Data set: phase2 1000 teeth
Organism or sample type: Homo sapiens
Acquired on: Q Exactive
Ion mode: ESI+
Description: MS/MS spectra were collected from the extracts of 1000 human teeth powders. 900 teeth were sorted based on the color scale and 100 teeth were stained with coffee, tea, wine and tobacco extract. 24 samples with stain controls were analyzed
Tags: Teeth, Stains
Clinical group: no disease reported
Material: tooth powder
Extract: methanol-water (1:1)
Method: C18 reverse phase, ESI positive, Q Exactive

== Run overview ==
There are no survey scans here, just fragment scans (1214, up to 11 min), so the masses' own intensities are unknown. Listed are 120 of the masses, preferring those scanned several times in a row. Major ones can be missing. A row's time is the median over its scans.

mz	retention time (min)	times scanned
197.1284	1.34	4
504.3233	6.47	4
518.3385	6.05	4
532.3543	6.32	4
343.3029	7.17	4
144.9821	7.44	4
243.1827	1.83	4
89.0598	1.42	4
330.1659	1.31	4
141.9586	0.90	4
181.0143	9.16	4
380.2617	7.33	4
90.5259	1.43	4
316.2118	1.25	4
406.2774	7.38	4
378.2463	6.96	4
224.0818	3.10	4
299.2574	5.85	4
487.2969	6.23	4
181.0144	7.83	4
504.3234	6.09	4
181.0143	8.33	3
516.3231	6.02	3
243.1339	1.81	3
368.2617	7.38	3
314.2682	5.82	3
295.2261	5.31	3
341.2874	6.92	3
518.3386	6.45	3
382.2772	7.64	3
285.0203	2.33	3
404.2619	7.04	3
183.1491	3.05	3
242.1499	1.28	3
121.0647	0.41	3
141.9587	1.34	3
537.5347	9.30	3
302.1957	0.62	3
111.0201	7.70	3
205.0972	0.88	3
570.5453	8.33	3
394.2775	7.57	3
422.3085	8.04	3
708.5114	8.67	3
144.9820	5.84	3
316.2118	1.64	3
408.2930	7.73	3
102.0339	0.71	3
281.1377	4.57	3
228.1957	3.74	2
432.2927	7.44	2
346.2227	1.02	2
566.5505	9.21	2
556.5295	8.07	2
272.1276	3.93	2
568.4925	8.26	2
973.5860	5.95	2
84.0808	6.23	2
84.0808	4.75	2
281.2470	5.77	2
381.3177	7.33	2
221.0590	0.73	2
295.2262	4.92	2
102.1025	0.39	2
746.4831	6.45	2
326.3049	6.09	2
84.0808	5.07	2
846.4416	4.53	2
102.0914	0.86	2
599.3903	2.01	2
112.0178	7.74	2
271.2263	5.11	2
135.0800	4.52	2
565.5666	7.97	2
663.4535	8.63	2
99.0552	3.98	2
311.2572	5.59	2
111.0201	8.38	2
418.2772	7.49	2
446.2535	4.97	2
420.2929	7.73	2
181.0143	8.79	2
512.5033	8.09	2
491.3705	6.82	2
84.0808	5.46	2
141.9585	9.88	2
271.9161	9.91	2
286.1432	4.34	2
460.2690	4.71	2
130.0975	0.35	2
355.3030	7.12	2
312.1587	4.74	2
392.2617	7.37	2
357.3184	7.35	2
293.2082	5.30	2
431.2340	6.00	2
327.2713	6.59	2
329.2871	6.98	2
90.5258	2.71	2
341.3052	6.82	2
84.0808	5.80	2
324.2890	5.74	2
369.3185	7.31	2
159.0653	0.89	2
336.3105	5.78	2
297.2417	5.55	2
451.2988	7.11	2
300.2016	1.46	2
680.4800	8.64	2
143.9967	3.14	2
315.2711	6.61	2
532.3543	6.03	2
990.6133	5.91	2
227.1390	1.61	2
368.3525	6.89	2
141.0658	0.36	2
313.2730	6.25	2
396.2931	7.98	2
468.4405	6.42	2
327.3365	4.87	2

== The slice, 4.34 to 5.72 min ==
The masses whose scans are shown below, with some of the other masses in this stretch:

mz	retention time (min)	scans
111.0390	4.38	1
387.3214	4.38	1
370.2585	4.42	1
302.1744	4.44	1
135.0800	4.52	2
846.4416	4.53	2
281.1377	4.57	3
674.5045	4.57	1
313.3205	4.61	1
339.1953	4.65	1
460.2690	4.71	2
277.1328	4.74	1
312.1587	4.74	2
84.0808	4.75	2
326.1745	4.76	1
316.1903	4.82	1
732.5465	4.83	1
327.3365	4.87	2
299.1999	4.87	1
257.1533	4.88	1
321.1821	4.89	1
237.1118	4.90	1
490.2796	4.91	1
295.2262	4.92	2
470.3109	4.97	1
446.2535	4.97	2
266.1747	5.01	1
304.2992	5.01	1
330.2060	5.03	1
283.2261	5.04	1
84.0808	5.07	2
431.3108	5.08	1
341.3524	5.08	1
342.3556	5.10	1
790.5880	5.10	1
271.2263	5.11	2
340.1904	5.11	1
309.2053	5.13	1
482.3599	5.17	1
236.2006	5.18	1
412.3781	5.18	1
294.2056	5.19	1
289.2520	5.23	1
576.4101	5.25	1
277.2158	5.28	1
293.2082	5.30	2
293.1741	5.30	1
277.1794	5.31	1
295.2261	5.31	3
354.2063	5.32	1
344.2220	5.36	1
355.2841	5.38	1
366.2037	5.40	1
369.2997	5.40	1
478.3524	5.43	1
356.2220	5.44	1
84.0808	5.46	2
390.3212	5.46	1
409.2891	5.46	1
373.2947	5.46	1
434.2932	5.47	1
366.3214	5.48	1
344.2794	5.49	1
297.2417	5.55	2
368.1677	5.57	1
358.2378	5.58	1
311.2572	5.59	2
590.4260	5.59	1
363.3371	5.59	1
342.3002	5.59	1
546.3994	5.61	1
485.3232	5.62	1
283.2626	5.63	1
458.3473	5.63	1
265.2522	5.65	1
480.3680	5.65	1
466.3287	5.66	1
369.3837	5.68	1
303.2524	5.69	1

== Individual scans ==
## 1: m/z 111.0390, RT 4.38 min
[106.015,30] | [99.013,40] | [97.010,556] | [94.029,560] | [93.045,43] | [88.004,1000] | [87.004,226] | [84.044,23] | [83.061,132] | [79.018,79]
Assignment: Formula: undetermined. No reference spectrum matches.

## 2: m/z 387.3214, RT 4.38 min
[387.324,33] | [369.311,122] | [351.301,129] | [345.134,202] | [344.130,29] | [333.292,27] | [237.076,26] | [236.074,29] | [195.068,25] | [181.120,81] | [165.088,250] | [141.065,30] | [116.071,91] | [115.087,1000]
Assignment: Tentatively 3-hydroxyhexadecanoyl ornithine, CCCCCCCCCCCCCC(O)CC(=O)NC(CCCN)C(=O)O or a related isomer (C21H42N2O4, [M+H]+). Class: Carboxylic acids and derivatives.
Peaks:
  387.324 precursor
  369.311 C21H41N2O3+
  351.301 C21H39N2O2+
  116.071 C5H10NO2+
  115.087 C5H11N2O+
Chance of each structure for C21H42N2O4 [M+H]+:
  3-hydroxyhexadecanoyl ornithine, CCCCCCCCCCCCCC(O)CC(=O)NC(CCCN)C(=O)O (10%)
  something else (90%)

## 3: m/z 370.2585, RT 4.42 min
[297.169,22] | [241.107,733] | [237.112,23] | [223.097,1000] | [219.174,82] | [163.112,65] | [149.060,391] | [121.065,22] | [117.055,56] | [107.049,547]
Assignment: Ion formula C20H36NO5+; adduct and structure open.
Peaks:
  241.107 C12H17O5+
  219.174 C15H23O+
  163.112 C11H15O+
  149.060 C9H9O2+
  117.055 C5H9O3+
  107.049 C7H7O+

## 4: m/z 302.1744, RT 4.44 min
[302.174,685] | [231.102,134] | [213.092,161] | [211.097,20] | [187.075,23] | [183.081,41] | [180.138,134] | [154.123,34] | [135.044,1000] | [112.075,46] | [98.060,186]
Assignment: Tentatively Piperamide-C7:1, O=C(CCCCC=Cc1ccc2c(c1)OCO2)N1CCCC1 (C18H23NO3, [M+H]+). Class: Benzodioxoles.
Peaks:
  302.174 precursor
  231.102 C14H15O3+
  213.092 C14H13O2+
  183.081 C13H11O+
  180.138 C11H18NO+
  135.044 C8H7O2+
  112.075 C6H10NO+
  98.060 C5H8NO+
Chance of each structure for C18H23NO3 [M+H]+:
  Piperamide-C7:1, O=C(CCCCC=Cc1ccc2c(c1)OCO2)N1CCCC1 (58%)
  CC(=CCC(=O)N1CCCC1)CCc1ccc2c(c1)OCO2 (in silico) (3%)
  something else (39%)

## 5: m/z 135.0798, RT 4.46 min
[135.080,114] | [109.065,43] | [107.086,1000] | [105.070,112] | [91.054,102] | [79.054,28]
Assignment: Likely formula C9H10O ([M+H]+, ion C9H11O+). Class: Benzene and substituted derivatives.
Peaks:
  135.080 precursor
  109.065 C7H9O+
  107.086 C8H11+
  105.070 C8H9+
  91.054 C7H7+
Chance of each structure for C9H10O [M+H]+:
  3,4-Dimethylbenzaldehyde, Cc1ccc(C=O)cc1C (15%)
  2,4-Dimethylbenzaldehyde, Cc1ccc(C=O)c(C)c1 (7%)
  3,5-Dimethylbenzaldehyde, Cc1cc(C)cc(C=O)c1 (4%)
  something else (74%)

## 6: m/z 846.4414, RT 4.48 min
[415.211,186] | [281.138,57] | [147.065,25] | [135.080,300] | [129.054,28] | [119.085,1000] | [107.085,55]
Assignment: Tentatively Dimethyldibenzylidene sorbitol, Cc1ccc(C2OC3COC(c4ccc(C)c(C)c4)OC3C(C(O)CO)O2)cc1C or a related isomer (C24H30O6, [2M+NH4]+). Another ion of the same compound would help confirm this.
Peaks:
  415.211 C24H31O6+
  281.138 C15H21O5+
  135.080 C9H11O+
  119.085 C9H11+
  107.085 C8H11+

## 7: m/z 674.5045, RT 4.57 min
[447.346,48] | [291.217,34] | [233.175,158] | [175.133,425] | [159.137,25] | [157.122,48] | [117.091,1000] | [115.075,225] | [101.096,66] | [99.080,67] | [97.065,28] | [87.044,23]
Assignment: Likely PPG (11), CC(O)COC(C)COC(C)COC(C)COC(C)COC(C)COC(C)COC(C)COC(C)COC(C)COC(C)CO (C33H68O12, [M+NH4]+). Class: Organooxygen compounds.
Peaks:
  233.175 C12H25O4+
  175.133 C9H19O3+
  157.122 C9H17O2+
  117.091 C6H13O2+
  115.075 C6H11O2+
  101.096 C6H13O+
  99.080 C6H11O+
Chance of each structure for C33H68O12 [M+NH4]+:
  PPG (11), CC(O)COC(C)COC(C)COC(C)COC(C)COC(C)COC(C)COC(C)COC(C)COC(C)COC(C)CO (71%)
  something else (29%)

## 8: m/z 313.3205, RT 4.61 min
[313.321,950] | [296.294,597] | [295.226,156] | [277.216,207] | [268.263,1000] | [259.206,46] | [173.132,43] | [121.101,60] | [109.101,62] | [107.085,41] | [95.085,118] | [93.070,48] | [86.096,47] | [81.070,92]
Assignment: Ion formula C19H41N2O+; adduct and structure open.
Peaks:
  313.321 precursor
  296.294 C19H38NO+
  268.263 C17H34NO+
  121.101 C9H13+
  109.101 C8H13+
  107.085 C8H11+
  95.085 C7H11+
  93.070 C7H9+
  86.096 C5H12N+
  81.070 C6H9+

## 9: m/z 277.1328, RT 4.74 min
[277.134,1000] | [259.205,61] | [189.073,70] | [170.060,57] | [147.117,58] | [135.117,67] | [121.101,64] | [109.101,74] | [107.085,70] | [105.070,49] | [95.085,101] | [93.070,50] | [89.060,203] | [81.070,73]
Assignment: Ion formula probably C18H17N2O+. Another ion of the same compound would help confirm this.

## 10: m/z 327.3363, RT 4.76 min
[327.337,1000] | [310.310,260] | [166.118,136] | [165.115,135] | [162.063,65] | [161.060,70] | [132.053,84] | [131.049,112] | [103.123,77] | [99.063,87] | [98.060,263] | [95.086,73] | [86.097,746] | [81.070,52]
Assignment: Level 3: C20H42N2O | [M+H]+ | CCCCCCCCCCCCCCC(=O)NCCCCCN or isomer Branching and double-bond position are not determined by this spectrum.
Peaks:
  327.337 precursor
  310.310 C20H40NO+
  103.123 C5H15N2+
  95.086 C7H11+
  86.097 C5H12N+
  81.070 C6H9+

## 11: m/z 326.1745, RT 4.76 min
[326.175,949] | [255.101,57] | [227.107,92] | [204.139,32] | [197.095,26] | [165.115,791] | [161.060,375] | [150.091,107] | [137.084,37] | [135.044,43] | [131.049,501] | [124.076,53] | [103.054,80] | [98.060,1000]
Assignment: Ion formula C20H24NO3+; adduct and structure open. Class: Benzodioxoles.
Peaks:
  326.175 precursor
  255.101 C16H15O3+
  227.107 C15H15O2+
  165.115 C10H15NO+•
  161.060 C10H9O2+
  150.091 C9H12NO+
  135.044 C8H7O2+
  131.049 C9H7O+
  124.076 C7H10NO+
  103.054 C8H7+
  98.060 C5H8NO+

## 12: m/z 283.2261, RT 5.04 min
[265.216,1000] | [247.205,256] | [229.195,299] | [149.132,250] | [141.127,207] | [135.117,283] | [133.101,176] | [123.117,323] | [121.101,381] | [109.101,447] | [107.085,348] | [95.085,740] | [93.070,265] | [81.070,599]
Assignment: Level 3: related to FA 18:2;O, with -CH2 (-14.0157 Da). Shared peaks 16, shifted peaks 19. So [M+H]+ of C17H30O3. Likely change: one CH2 fewer (demethylated form or lower homolog). The formula is firmer than the structure.
Peaks:
  265.216 C17H29O2+
  247.205 C17H27O+
  229.195 C17H25+
  149.132 C11H17+
  135.117 C10H15+
  133.101 C10H13+
  123.117 C9H15+
  121.101 C9H13+
  109.101 C8H13+
  107.085 C8H11+
  95.085 C7H11+
  93.070 C7H9+
  81.070 C6H9+

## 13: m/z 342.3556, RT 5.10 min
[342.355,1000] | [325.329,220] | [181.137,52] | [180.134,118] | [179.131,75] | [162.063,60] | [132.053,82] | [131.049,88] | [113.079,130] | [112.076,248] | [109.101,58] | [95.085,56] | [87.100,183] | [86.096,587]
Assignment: Ion formula C21H45N2O+; adduct and structure open. What was isolated is the M+1 isotope of that ion.

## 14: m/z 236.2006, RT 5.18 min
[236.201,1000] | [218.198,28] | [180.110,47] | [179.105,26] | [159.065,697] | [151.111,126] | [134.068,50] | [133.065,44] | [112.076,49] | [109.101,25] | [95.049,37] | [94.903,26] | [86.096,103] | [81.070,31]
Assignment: Ion formula probably C15H26NO+.

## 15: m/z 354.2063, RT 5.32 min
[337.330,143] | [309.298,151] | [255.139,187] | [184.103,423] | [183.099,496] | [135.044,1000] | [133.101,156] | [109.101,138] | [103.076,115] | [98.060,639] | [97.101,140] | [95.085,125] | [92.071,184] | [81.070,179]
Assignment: Ion formula probably C22H28NO3+.
Peaks:
  255.139 C17H19O2+
  135.044 C8H7O2+
  133.101 C10H13+
  109.101 C8H13+
  103.076 C5H11O2+
  98.060 C5H8NO+
  97.101 C7H13+
  95.085 C7H11+
  92.071 C3H10NO2+
  81.070 C6H9+

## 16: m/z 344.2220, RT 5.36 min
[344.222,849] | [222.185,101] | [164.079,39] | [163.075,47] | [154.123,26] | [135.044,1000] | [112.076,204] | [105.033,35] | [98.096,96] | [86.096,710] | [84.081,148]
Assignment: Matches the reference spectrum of Piperolein B. Formula C21H29NO3, ion [M+H]+, structure O=C(CCCCCCC=Cc1ccc2c(c1)OCO2)N1CCCCC1. Class: Organoheterocyclic compounds > Benzodioxoles.
Peaks:
  344.222 precursor
  222.185 C14H24NO+ (*C=CCCCCCCC(=O)N1CCCCC1)
  163.075 C10H11O2+ (*CC=Cc1ccc2c(c1)OCO2)
  154.123 C9H16NO+ (*CCCC(=O)N1CCCCC1)
  135.044 C8H7O2+
  112.076 C6H10NO+ (*C(=O)N1CCCCC1)
  98.096 C6H12N+
  86.096 C5H12N+ (*N1CCCCC1)
  84.081 C5H10N+ tetrahydropyridinium (piperidine type)

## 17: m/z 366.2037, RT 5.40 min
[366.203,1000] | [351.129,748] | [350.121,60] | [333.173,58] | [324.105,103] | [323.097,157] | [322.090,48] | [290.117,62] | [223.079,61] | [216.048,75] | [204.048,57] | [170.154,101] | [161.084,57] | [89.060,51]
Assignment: Elutes with scan 16, and the two masses fit one molecule, C21H29NO3, as [M+H]+ there and [M+Na]+ here. That would make the ion C21H29NNaO3+.

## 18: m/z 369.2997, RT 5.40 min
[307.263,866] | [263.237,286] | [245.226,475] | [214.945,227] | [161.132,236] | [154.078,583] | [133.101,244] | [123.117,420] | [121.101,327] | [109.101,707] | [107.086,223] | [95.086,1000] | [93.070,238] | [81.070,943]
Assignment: Likely formula C22H40O4 ([M+H]+, ion C22H41O4+). Class: Fatty Acyls.
Peaks:
  307.263 C20H35O2+
  263.237 C18H31O+
  161.132 C12H17+
  133.101 C10H13+
  123.117 C9H15+
  121.101 C9H13+
  109.101 C8H13+
  107.086 C8H11+
  95.086 C7H11+
  93.070 C7H9+
  81.070 C6H9+
Chance of each structure:
  2-(2-hydroxyethoxy)ethyl (9Z,12Z)-octadeca-9,12-dienoate, CCCCCC=CCC=CCCCCCCCC(=O)OCCOCCO as [M+H]+ (44%)
  2-(2-hydroxyethoxy)ethyl (Z,12R)-12-hydroxyoctadec-9-enoate, CCCCCCC(O)CC=CCCCCCCCC(=O)OCCOCCO as [M+H-H2O]+ (3%)
  something else (53%)

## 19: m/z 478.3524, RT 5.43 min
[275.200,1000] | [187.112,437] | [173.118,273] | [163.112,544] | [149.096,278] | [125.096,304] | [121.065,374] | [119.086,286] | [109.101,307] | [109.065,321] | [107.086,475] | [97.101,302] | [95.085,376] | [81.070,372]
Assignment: Ion formula probably C28H48NO5+.
Peaks:
  275.200 C18H27O2+
  187.112 C13H15O+
  173.118 C9H17O3+
  163.112 C11H15O+
  149.096 C10H13O+
  125.096 C8H13O+
  121.065 C8H9O+
  119.086 C9H11+
  109.101 C8H13+
  109.065 C7H9O+
  107.086 C8H11+
  97.101 C7H13+
  95.085 C7H11+
  81.070 C6H9+

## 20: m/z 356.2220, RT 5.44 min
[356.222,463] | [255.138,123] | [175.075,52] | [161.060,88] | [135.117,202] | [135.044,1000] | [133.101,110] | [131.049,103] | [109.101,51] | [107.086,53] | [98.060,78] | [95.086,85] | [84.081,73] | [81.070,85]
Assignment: Ion formula C22H30NO3+; adduct and structure open. Class: Benzodioxoles.
Peaks:
  356.222 precursor
  255.138 C17H19O2+
  175.075 C11H11O2+
  161.060 C10H9O2+
  135.117 C10H15+
  135.044 C8H7O2+
  133.101 C10H13+
  131.049 C9H7O+
  109.101 C8H13+
  107.086 C8H11+
  98.060 C5H8NO+
  95.086 C7H11+
  84.081 C5H10N+
  81.070 C6H9+

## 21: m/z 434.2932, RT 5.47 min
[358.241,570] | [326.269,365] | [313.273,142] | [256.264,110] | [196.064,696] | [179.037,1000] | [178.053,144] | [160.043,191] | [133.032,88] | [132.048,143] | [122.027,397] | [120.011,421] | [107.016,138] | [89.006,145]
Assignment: Tentatively CCCCCCCCCCCCCCCC(=O)NC(CSCC(O)CO)C(=O)O or a related isomer (C22H43NO5S, [M+H]+). Class: Carboxylic acids and derivatives.
Peaks:
  358.241 C19H36NO3S+
  326.269 C19H36NO3+
  313.273 C19H37O3+
  256.264 C16H34NO+
  196.064 C6H14NO4S+
  179.037 C6H11O4S+
  178.053 C6H12NO3S+
  160.043 C6H10NO2S+
  133.032 C5H9O2S+
  132.048 C5H10NOS+
  122.027 C3H8NO2S+
  120.011 C3H6NO2S+
  107.016 C3H7O2S+
  89.006 C3H5OS+

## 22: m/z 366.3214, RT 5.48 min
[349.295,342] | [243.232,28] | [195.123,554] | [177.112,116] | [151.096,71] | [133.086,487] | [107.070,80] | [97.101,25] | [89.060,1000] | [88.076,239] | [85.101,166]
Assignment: Ion formula C19H44NO5+; adduct and structure open. Class: Organooxygen compounds.
Peaks:
  349.295 C19H41O5+
  195.123 C8H19O5+
  151.096 C6H15O4+
  107.070 C4H11O3+
  85.101 C6H13+

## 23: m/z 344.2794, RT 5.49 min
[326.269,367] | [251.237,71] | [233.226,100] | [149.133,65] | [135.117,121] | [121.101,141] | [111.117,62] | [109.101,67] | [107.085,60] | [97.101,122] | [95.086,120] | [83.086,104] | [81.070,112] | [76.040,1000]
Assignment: Ion formula C19H38NO4+; adduct and structure open. Class: Carboxylic acids and derivatives.
Peaks:
  326.269 C19H36NO3+
  251.237 C17H31O+
  233.226 C17H29+
  149.133 C11H17+
  135.117 C10H15+
  121.101 C9H13+
  111.117 C8H15+
  109.101 C8H13+
  107.085 C8H11+
  97.101 C7H13+
  95.086 C7H11+
  83.086 C6H11+
  81.070 C6H9+
  76.040 C2H6NO2+

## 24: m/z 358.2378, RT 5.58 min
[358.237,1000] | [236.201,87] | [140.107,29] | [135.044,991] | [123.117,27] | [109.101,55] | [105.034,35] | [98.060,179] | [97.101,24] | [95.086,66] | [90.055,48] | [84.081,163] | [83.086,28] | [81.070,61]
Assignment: Likely formula C22H31NO3 ([M+H]+, ion C22H32NO3+). Class: Benzodioxoles.
Peaks:
  358.237 precursor
  236.201 C15H26NO+
  135.044 C8H7O2+
  109.101 C8H13+
  98.060 C5H8NO+
  95.086 C7H11+
  90.055 C3H8NO2+
  84.081 C5H10N+
  81.070 C6H9+
Chance of each structure for C22H31NO3 [M+H]+:
  O=C(CCCCCCCCC=Cc1ccc2c(c1)OCO2)N1CCCC1 (in silico) (19%)
  something else (81%)

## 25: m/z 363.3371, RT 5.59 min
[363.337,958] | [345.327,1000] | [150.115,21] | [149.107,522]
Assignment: Likely formula C23H42N2O ([M+H]+, ion C23H43N2O+).
Peaks:
  363.337 precursor
  345.327 C23H41N2+
  149.107 C9H13N2+

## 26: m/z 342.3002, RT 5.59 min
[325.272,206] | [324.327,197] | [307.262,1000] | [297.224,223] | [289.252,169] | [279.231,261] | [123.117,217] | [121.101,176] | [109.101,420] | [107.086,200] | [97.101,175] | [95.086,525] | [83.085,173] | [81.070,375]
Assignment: Likely formula C20H36O3 ([M+NH4]+, ion C20H40NO3+).
Peaks:
  325.272 C20H37O3+
  307.262 C20H35O2+
  289.252 C20H33O+
  279.231 C18H31O2+
  123.117 C9H15+
  121.101 C9H13+
  109.101 C8H13+
  107.086 C8H11+
  97.101 C7H13+
  95.086 C7H11+
  83.085 C6H11+
  81.070 C6H9+

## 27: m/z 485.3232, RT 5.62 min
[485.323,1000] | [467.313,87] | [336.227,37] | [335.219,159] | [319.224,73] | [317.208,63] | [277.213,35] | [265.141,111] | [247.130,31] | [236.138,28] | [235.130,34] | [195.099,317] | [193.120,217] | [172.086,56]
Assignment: Likely formula C28H46O5 ([M+Na]+, ion C28H46NaO5+).
Peaks:
  485.323 precursor
  467.313 C28H44NaO4+
  335.219 C18H32NaO4+
  319.224 C18H32NaO3+
  317.208 C18H30NaO3+
  277.213 C16H30NaO2+
  265.141 C13H22NaO4+
  247.130 C13H20NaO3+
  235.130 C12H20NaO3+
  195.099 C9H16NaO3+
  193.120 C10H18NaO2+
  172.086 C10H13NaO+•

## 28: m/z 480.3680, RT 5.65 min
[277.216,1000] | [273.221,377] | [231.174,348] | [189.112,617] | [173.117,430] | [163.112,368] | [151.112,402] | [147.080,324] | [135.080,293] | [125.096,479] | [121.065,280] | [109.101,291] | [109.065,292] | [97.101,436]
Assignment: Appears at about the same time as scan 27, and the two masses fit one molecule, C28H46O5, as [M+Na]+ there and [M+NH4]+ here. So this ion is probably C28H50NO5+.
Peaks:
  277.216 C18H29O2+
  273.221 C19H29O+
  231.174 C16H23O+
  189.112 C9H17O4+
  173.117 C9H17O3+
  163.112 C11H15O+
  151.112 C10H15O+
  147.080 C10H11O+
  135.080 C9H11O+
  125.096 C8H13O+
  121.065 C8H9O+
  109.101 C8H13+
  109.065 C7H9O+
  97.101 C7H13+

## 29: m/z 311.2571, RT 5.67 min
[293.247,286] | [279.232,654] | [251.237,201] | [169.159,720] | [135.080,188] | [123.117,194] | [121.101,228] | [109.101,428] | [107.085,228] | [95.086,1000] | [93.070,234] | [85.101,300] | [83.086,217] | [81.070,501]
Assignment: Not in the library, but it fragments like FA 20:2 offset by +1.9793 = +O -CH2. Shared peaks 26, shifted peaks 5. Likely C19H34O3, observed as [M+H]+. The formula is firmer than the structure.
Peaks:
  293.247 C19H33O2+
  135.080 C9H11O+
  123.117 C9H15+
  121.101 C9H13+
  109.101 C8H13+
  107.085 C8H11+
  95.086 C7H11+
  93.070 C7H9+
  85.101 C6H13+
  83.086 C6H11+
  81.070 C6H9+

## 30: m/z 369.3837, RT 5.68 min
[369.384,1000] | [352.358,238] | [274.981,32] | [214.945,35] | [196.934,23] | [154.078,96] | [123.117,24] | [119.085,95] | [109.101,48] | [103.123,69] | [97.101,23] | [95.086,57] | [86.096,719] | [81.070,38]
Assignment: Likely formula C23H48N2O ([M+H]+, ion C23H49N2O+). Class: Fatty Acyls.
Peaks:
  369.384 precursor
  352.358 C23H46NO+
  119.085 C9H11+
  109.101 C8H13+
  103.123 C5H15N2+
  95.086 C7H11+
  86.096 C5H12N+
  81.070 C6H9+

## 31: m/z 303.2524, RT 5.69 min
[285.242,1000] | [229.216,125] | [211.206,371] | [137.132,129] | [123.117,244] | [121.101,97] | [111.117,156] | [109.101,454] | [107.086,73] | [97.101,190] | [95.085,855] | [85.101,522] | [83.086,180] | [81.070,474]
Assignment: C17H34O4, [M+H]+: MG 14:0 or an isomer (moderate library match). Class: monoacylglycerol.
Peaks:
  285.242 C17H33O3+
  229.216 C14H29O2+
  211.206 C14H27O+
  137.132 C10H17+
  123.117 C9H15+
  111.117 C8H15+
  109.101 C8H13+
  97.101 C7H13+
  95.085 C7H11+
  85.101 C6H13+
  83.086 C6H11+
  81.070 C6H9+

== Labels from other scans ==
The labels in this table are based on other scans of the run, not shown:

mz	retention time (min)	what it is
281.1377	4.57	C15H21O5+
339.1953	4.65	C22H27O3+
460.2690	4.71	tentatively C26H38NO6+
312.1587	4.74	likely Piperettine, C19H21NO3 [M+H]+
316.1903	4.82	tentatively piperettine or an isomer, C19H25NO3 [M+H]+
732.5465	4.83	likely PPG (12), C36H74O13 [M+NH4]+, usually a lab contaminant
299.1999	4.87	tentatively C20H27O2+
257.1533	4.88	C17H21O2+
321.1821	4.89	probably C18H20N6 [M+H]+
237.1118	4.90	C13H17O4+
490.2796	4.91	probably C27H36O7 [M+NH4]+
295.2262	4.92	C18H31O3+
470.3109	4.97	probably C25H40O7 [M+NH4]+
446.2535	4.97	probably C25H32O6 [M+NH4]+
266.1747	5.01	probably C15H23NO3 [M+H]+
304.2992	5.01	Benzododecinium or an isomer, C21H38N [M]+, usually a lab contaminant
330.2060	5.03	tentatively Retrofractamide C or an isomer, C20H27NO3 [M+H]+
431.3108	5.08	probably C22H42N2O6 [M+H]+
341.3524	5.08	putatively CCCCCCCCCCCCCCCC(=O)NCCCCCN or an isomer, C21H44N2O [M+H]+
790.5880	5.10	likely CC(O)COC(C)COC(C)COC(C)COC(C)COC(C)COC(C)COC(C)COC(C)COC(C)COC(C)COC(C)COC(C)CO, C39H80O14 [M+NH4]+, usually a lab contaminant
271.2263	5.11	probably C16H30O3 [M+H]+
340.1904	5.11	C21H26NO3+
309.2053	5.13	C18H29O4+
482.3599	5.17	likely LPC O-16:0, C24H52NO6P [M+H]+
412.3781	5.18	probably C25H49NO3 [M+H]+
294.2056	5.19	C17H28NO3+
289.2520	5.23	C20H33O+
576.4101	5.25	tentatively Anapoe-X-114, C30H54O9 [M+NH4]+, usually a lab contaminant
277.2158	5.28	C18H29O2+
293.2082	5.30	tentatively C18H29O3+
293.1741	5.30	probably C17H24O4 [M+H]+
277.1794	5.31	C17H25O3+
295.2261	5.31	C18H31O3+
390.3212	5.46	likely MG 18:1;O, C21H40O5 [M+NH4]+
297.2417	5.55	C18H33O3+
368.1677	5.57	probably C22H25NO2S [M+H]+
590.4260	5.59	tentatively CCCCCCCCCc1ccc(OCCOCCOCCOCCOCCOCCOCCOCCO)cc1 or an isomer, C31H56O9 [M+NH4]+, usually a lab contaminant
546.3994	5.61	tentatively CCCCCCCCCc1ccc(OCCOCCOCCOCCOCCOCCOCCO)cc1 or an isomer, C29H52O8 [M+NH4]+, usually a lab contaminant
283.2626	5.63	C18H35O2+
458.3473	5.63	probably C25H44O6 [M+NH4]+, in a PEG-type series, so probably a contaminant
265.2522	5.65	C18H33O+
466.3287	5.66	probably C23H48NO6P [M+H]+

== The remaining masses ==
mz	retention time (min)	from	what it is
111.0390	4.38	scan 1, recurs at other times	unknown (perhaps background, or a peak's tail)
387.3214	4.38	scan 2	tentatively 3-hydroxyhexadecanoyl ornithine or an isomer, C21H42N2O4 [M+H]+
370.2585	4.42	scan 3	C20H36NO5+
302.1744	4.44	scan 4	tentatively Piperamide-C7:1, C18H23NO3 [M+H]+
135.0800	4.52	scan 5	probably C9H10O [M+H]+
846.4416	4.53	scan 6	tentatively Dimethyldibenzylidene sorbitol or an isomer, C24H30O6 [2M+NH4]+
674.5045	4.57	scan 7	likely PPG (11), C33H68O12 [M+NH4]+, usually a lab contaminant
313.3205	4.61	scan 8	C19H41N2O+
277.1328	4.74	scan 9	tentatively C18H17N2O+
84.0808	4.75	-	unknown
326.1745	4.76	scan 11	C20H24NO3+
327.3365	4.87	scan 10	tentatively CCCCCCCCCCCCCCC(=O)NCCCCCN or an isomer, C20H42N2O [M+H]+
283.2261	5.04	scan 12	probably C17H30O3 [M+H]+
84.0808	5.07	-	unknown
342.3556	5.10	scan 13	perhaps an isotope peak of C21H45N2O+
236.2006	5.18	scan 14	tentatively C15H26NO+
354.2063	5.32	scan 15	tentatively C22H28NO3+
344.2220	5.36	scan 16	putatively Piperolein B, C21H29NO3 [M+H]+
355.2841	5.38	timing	probably [M+H-H2O]+ of the molecule that gives 390.3212 (likely MG 18:1;O)
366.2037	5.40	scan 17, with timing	probably [M+Na]+ of the molecule that gives 344.2220 (putatively Piperolein B)
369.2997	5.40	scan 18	probably C22H40O4 [M+H]+
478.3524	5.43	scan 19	tentatively C28H48NO5+
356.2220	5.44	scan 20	C22H30NO3+
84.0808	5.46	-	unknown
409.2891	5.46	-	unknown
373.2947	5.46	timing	probably [M+H]+ of the molecule that gives 390.3212 (likely MG 18:1;O)
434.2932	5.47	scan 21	tentatively CCCCCCCCCCCCCCCC(=O)NC(CSCC(O)CO)C(=O)O or an isomer, C22H43NO5S [M+H]+
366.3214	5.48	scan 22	C19H44NO5+
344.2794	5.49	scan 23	C19H38NO4+
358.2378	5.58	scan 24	probably C22H31NO3 [M+H]+
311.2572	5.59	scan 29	probably C19H34O3 [M+H]+
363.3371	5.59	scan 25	probably C23H42N2O [M+H]+
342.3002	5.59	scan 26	probably C20H36O3 [M+NH4]+
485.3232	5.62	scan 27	probably C28H46O5 [M+Na]+
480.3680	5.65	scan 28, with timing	probably [M+NH4]+ of the molecule that gives 485.3232 (C28H46O5)
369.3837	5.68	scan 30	probably C23H48N2O [M+H]+
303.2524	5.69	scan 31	tentatively MG 14:0 or an isomer, C17H34O4 [M+H]+

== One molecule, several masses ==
- At 5.36 min, 2 masses probably come from one molecule, putatively Piperolein B (C21H29NO3): 344.2220 [M+H]+ and 366.2037 [M+Na]+.
- At 5.46 min, 3 masses probably come from one molecule, likely MG 18:1;O (C21H40O5): 390.3212 [M+NH4]+, 373.2947 [M+H]+ and 355.2841 [M+H-H2O]+.
- At 5.62 min, 2 masses probably come from one molecule, C28H46O5: 485.3232 [M+Na]+ and 480.3680 [M+NH4]+.